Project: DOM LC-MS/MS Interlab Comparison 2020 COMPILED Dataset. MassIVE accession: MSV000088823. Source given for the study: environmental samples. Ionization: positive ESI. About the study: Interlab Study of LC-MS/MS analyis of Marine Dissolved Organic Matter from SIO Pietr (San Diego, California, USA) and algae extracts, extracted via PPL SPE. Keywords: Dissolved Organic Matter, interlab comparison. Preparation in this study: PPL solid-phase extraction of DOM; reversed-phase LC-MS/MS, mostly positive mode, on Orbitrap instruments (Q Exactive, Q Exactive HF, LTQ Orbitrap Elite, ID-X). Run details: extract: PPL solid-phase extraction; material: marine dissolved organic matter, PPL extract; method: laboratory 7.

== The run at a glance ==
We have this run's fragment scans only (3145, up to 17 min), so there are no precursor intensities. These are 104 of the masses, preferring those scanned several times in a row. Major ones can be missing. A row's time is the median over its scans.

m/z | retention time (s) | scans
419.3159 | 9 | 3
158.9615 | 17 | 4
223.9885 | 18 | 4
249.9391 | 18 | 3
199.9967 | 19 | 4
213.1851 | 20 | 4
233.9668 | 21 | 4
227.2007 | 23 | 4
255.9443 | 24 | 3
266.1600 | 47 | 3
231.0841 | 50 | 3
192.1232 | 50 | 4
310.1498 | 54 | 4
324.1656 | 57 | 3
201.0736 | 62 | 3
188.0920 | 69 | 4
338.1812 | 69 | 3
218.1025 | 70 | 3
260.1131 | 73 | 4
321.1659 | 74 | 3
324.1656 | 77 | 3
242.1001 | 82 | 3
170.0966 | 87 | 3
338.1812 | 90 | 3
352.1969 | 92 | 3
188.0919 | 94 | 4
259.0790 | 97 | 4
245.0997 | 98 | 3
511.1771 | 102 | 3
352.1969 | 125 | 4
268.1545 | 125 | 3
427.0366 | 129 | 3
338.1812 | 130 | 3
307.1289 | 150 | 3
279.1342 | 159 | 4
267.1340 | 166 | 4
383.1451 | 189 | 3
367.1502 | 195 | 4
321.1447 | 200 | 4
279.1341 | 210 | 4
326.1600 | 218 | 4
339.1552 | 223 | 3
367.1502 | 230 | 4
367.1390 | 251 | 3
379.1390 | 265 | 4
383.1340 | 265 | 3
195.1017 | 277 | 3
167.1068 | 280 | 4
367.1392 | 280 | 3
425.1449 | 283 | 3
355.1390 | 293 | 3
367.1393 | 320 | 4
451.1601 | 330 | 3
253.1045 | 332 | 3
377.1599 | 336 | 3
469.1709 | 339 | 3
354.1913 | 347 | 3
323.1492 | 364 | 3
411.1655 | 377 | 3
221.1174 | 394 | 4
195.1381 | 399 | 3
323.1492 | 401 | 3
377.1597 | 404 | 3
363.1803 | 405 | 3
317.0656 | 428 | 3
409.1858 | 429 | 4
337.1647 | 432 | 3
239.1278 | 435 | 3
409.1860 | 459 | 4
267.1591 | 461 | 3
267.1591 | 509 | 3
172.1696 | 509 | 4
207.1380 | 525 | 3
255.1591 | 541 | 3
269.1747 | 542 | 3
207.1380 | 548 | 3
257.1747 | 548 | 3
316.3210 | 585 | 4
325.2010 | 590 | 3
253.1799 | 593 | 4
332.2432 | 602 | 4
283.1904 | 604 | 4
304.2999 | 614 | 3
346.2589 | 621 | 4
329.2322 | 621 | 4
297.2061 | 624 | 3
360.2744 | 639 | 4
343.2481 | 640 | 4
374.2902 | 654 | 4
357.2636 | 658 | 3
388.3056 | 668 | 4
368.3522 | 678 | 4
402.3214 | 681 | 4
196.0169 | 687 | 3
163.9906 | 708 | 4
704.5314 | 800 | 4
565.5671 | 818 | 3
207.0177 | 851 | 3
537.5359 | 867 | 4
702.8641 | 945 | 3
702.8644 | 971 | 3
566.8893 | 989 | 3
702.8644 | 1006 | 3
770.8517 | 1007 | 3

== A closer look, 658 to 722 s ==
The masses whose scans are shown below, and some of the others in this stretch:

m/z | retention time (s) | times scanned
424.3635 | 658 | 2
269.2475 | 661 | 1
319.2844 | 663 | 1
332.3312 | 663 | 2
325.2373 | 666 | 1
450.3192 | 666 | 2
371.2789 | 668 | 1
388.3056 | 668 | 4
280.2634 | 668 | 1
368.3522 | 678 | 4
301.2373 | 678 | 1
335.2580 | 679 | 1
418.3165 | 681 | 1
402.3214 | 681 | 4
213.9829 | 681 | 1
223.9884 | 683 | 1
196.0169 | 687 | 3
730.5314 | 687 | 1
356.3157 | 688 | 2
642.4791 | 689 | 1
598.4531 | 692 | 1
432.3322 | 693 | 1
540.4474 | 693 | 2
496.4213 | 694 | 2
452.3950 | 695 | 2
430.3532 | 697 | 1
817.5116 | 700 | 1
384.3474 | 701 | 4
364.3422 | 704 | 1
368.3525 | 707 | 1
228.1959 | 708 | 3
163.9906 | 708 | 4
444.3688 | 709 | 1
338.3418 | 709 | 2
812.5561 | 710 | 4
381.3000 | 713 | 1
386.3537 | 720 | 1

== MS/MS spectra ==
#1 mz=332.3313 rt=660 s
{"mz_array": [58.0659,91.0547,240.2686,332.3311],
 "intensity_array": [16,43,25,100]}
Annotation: Likely Benzyl-dimethyl-tetradecylammonium, CCCCCCCCCCCCCC[N+](C)(C)Cc1ccccc1 or a close isomer (C23H42N, [M]+). Estimated probability 0.80. Likely class: Benzene and substituted derivatives.
Annotated peaks:
58.0659 C3H8N+
91.0547 C7H7+
240.2686 C16H34N+ loss of C7H8
332.3311 C23H42N+ (precursor)

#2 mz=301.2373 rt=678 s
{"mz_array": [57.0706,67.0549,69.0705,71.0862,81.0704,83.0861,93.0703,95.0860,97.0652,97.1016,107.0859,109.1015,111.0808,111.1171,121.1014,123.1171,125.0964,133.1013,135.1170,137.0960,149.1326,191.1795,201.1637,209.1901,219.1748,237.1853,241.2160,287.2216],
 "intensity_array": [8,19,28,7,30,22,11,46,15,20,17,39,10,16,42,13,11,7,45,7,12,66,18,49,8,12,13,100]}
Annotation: Likely formula C17H32O4 ([M+H]+, ion C17H33O4+). Estimated probability 0.99. Likely class: Fatty Acyls.
Candidates for C17H32O4 [M+H]+, with the chance of each:
0.10 Dimethyl Pentadecanedioate, COC(=O)CCCCCCCCCCCCCC(=O)OC
0.90 something else
Annotated peaks:
57.0706 C4H9+
67.0549 C5H7+
69.0705 C5H9+
71.0862 C5H11+
81.0704 C6H9+
83.0861 C6H11+
93.0703 C7H9+
95.0860 C7H11+
97.0652 C6H9O+
97.1016 C7H13+
107.0859 C8H11+
109.1015 C8H13+
111.0808 C7H11O+
111.1171 C8H15+
121.1014 C9H13+
123.1171 C9H15+
125.0964 C8H13O+
133.1013 C10H13+
135.1170 C10H15+
137.0960 C9H13O+
149.1326 C11H17+
191.1795 C14H23+
201.1637 C15H21+
209.1901 C14H25O+ loss of C3H8O3
219.1748 C15H23O+
237.1853 C15H25O2+

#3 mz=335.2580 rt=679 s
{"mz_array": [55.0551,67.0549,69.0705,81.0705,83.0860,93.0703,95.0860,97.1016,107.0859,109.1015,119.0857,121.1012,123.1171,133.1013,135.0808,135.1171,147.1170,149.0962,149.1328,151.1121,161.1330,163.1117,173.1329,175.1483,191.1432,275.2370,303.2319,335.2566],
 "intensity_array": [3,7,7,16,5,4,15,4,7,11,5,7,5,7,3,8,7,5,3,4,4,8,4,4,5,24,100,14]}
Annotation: Composition C21H35O3+; not identified further.

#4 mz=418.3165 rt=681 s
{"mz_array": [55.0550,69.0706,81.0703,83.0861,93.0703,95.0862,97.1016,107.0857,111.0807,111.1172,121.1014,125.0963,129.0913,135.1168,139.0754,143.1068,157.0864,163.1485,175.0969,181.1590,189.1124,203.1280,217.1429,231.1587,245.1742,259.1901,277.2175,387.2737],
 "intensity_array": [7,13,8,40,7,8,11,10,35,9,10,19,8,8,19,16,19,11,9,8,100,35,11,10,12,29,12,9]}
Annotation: Likely formula C22H40O6 ([M+NH4]+, ion C22H44NO6+). Estimated probability 0.87. Likely class: Fatty Acyls.
Annotated peaks:
55.0550 C4H7+
69.0706 C5H9+
81.0703 C6H9+
83.0861 C6H11+
93.0703 C7H9+
95.0862 C7H11+
97.1016 C7H13+
107.0857 C8H11+
111.0807 C7H11O+
111.1172 C8H15+
121.1014 C9H13+
125.0963 C8H13O+
129.0913 C7H13O2+
135.1168 C10H15+
139.0754 C8H11O2+
143.1068 C8H15O2+
157.0864 C8H13O3+
163.1485 C12H19+
175.0969 C8H15O4+
181.1590 C12H21O+
189.1124 C9H17O4+
203.1280 C10H19O4+

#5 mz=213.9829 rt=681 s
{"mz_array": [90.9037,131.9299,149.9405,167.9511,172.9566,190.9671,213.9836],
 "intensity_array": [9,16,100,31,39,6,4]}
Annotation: Reads as inorganic or metal-containing ion. Estimated probability 0.80.

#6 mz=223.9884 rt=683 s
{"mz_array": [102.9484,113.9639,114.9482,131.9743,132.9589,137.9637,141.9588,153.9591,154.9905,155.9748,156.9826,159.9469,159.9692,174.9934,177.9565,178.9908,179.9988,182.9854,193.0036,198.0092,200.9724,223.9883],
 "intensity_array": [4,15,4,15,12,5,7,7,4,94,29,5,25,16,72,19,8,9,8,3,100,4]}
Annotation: Reads as inorganic or metal-containing ion. Estimated probability 0.80.

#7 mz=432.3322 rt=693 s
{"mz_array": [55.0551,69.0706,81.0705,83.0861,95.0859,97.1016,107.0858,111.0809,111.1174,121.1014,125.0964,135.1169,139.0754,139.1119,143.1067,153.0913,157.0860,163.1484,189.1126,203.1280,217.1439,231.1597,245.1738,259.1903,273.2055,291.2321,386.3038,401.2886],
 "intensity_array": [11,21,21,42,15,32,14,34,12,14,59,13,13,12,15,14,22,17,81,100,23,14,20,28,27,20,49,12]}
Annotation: Likely formula C23H42O6 ([M+NH4]+, ion C23H46NO6+). Estimated probability 0.86.
Annotated peaks:
55.0551 C4H7+
69.0706 C5H9+
81.0705 C6H9+
83.0861 C6H11+
95.0859 C7H11+
97.1016 C7H13+
107.0858 C8H11+
111.0809 C7H11O+
111.1174 C8H15+
121.1014 C9H13+
125.0964 C8H13O+
135.1169 C10H15+
139.0754 C8H11O2+
139.1119 C9H15O+
143.1067 C8H15O2+
153.0913 C9H13O2+
157.0860 C8H13O3+
163.1484 C12H19+
189.1126 C9H17O4+
203.1280 C10H19O4+
217.1439 C11H21O4+
231.1597 C12H23O4+
259.1903 C14H27O4+

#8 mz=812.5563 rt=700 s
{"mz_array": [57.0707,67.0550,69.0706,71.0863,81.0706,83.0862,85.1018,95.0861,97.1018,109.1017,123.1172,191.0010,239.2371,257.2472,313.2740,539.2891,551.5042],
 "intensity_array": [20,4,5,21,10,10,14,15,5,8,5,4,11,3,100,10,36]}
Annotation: The fragments point to sulfoquinovosyldiacylglycerol: SQDG 16:0_16:0, C41H78O12S, [M+NH4]+. The spectrum gives chain length, not branching or attachment site.
Annotated peaks:
57.0707 C4H9+
67.0550 C5H7+
69.0706 C5H9+
71.0863 C5H11+
81.0706 C6H9+
83.0862 C6H11+
85.1018 C6H13+
95.0861 C7H11+
97.1018 C7H13+
109.1017 C8H13+
123.1172 C9H15+
239.2371 C16H31O+
313.2740 C19H37O3+
539.2891 C25H47O10S+
551.5042 C35H67O4+

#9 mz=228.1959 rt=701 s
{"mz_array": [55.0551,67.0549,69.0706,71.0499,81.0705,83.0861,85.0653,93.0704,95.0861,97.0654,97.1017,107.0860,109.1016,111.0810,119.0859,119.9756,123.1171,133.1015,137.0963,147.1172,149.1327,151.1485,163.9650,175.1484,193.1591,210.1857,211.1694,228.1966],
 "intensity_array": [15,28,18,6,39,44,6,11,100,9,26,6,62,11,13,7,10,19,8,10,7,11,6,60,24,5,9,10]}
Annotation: Composition C13H26NO2+; not identified further. Estimated probability 1.00.
Annotated peaks:
55.0551 C4H7+
67.0549 C5H7+
69.0706 C5H9+
71.0499 C4H7O+
81.0705 C6H9+
83.0861 C6H11+
85.0653 C5H9O+
93.0704 C7H9+
95.0861 C7H11+
97.0654 C6H9O+
97.1017 C7H13+
107.0860 C8H11+
109.1016 C8H13+
111.0810 C7H11O+
119.0859 C9H11+
123.1171 C9H15+
133.1015 C10H13+
147.1172 C11H15+
149.1327 C11H17+
151.1485 C11H19+ loss of C2H7NO2
175.1484 C13H19+ loss of 2 H2O + NH3
193.1591 C13H21O+ loss of H2O + NH3
210.1857 C13H24NO+ loss of H2O
211.1694 C13H23O2+ loss of NH3
228.1966 C13H26NO2+ (precursor)

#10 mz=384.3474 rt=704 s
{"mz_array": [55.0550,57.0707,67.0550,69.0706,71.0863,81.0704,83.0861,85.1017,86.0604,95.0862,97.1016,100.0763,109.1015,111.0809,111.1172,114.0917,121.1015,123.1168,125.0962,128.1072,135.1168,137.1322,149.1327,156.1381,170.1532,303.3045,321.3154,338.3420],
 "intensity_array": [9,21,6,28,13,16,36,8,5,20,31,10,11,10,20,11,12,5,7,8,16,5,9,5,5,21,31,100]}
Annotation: Likely formula C23H45NO3 ([M+H]+, ion C23H46NO3+). Estimated probability 0.96.
Candidates for C23H45NO3 [M+H]+, with the chance of each:
0.14 23-amino-23-oxotricosanoic acid, NC(=O)CCCCCCCCCCCCCCCCCCCCCC(=O)O
0.86 something else
Annotated peaks:
55.0550 C4H7+
57.0707 C4H9+
67.0550 C5H7+
69.0706 C5H9+
71.0863 C5H11+
81.0704 C6H9+
83.0861 C6H11+
85.1017 C6H13+
86.0604 C4H8NO+
95.0862 C7H11+
97.1016 C7H13+
100.0763 C5H10NO+
109.1015 C8H13+
111.0809 C7H11O+
111.1172 C8H15+
114.0917 C6H12NO+
121.1015 C9H13+
123.1168 C9H15+
125.0962 C8H13O+
128.1072 C7H14NO+
135.1168 C10H15+
137.1322 C10H17+
149.1327 C11H17+
156.1381 C9H18NO+
321.3154 C22H41O+ loss of CH5NO2
338.3420 C22H44NO+ loss of CH2O2

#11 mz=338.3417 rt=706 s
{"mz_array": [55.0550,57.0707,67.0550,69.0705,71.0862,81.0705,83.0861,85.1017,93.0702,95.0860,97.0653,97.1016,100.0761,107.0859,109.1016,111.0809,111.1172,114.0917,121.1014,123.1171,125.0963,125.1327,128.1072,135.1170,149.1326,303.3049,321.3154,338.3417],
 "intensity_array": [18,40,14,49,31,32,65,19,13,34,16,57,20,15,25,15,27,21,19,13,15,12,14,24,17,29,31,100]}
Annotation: Composition C22H44NO+; not identified further. Estimated probability 1.00.
Annotated peaks:
55.0550 C4H7+
57.0707 C4H9+
67.0550 C5H7+
69.0705 C5H9+
71.0862 C5H11+
81.0705 C6H9+
83.0861 C6H11+
85.1017 C6H13+
93.0702 C7H9+
95.0860 C7H11+
97.0653 C6H9O+
97.1016 C7H13+
100.0761 C5H10NO+
107.0859 C8H11+
109.1016 C8H13+
111.0809 C7H11O+
111.1172 C8H15+
114.0917 C6H12NO+
121.1014 C9H13+
123.1171 C9H15+
125.0963 C8H13O+
125.1327 C9H17+
128.1072 C7H14NO+
135.1170 C10H15+
149.1326 C11H17+
303.3049 C22H39+ loss of H2O + NH3
321.3154 C22H41O+ loss of NH3
338.3417 C22H44NO+ (precursor)

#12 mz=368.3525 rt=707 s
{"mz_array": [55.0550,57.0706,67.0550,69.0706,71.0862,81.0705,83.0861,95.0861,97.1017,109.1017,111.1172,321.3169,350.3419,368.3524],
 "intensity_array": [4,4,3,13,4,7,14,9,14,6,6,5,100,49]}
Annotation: Likely formula C23H45NO2 ([M+H]+, ion C23H46NO2+). Estimated probability 0.81.
Candidates for C23H45NO2 [M+H]+, with the chance of each:
0.10 4-(2-aminoethyl)-7-(3-methylbutyl)hexadec-9-enoic acid, CCCCCCC=CCC(CCC(C)C)CCC(CCN)CCC(=O)O
0.05 4-(2-aminoethyl)-7-pentylhexadec-9-enoic acid, CCCCCCC=CCC(CCCCC)CCC(CCN)CCC(=O)O
0.85 something else
Annotated peaks:
55.0550 C4H7+
57.0706 C4H9+
69.0706 C5H9+
71.0862 C5H11+
81.0705 C6H9+
83.0861 C6H11+
95.0861 C7H11+
97.1017 C7H13+
109.1017 C8H13+
111.1172 C8H15+
321.3169 C22H41O+ loss of CH5NO
350.3419 C23H44NO+ loss of H2O
368.3524 C23H46NO2+ (precursor)

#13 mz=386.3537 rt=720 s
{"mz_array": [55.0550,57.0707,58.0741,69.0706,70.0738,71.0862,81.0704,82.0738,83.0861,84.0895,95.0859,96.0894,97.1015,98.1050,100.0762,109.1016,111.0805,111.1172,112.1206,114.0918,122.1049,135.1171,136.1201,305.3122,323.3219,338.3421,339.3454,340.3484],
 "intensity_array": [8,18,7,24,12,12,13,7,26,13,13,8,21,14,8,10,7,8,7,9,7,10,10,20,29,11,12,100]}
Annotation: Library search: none. Formula: undetermined. Neutral losses: CH2O2 to 340.3484. By mass alone: 135.1171 C10H15+, 114.0918 C6H12NO+, 111.1172 C8H15+, 111.0805 C7H11O+, 109.1016 C8H13+, 100.0762 C5H10NO+, 97.1015 C7H13+, 95.0859 C7H11+, 83.0861 C6H11+, 81.0704 C6H9+, 71.0862 C5H11+, 69.0706 C5H9+.

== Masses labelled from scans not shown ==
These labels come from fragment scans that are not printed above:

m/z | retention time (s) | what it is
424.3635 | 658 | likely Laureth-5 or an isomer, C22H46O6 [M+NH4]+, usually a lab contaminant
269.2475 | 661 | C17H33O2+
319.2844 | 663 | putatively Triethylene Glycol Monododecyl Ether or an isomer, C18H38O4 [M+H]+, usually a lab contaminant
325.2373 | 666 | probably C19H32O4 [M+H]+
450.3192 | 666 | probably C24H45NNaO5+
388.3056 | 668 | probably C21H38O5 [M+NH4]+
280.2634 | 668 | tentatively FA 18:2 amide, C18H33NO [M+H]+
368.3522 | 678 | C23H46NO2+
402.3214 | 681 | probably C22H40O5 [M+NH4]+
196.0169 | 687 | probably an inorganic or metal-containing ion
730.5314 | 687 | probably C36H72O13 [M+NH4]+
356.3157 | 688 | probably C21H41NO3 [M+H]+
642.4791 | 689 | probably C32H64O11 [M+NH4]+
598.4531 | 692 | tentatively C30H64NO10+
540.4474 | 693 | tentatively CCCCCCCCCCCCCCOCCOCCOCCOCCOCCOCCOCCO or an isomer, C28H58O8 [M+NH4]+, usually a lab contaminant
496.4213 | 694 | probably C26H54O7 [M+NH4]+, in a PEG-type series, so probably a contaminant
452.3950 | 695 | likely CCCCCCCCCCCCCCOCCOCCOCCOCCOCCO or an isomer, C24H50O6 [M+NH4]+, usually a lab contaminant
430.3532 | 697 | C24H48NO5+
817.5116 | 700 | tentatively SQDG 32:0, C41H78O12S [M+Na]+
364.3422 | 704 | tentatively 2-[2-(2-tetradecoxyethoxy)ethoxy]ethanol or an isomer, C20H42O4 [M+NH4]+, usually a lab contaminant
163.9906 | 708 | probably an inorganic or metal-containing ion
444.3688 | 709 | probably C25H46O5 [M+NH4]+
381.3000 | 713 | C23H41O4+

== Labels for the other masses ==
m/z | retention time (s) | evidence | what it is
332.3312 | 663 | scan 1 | likely Benzyl-dimethyl-tetradecylammonium or an isomer, C23H42N [M]+, usually a lab contaminant
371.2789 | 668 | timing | probably [M+H]+ of the molecule that gives 388.3056 (C21H38O5)
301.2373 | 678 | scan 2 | probably C17H32O4 [M+H]+
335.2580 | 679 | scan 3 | probably C21H35O3+
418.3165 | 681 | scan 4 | probably C22H40O6 [M+NH4]+
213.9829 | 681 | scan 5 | probably an inorganic or metal-containing ion
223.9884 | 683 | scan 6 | probably an inorganic or metal-containing ion
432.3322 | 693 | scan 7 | probably C23H42O6 [M+NH4]+
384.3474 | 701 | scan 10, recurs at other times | probably C23H45NO3 [M+H]+ (perhaps background, or a peak's tail)
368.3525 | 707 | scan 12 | probably C23H45NO2 [M+H]+
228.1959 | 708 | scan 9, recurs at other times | C13H26NO2+ (perhaps background, or a peak's tail)
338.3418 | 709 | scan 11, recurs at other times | C22H44NO+ (perhaps background, or a peak's tail)
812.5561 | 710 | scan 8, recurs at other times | SQDG 16:0_16:0, C41H78O12S [M+NH4]+ (perhaps background, or a peak's tail)
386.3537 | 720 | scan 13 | not assigned

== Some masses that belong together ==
- At 668 s, 2 masses probably come from one molecule, C21H38O5: 388.3056 [M+NH4]+ and 371.2789 [M+H]+.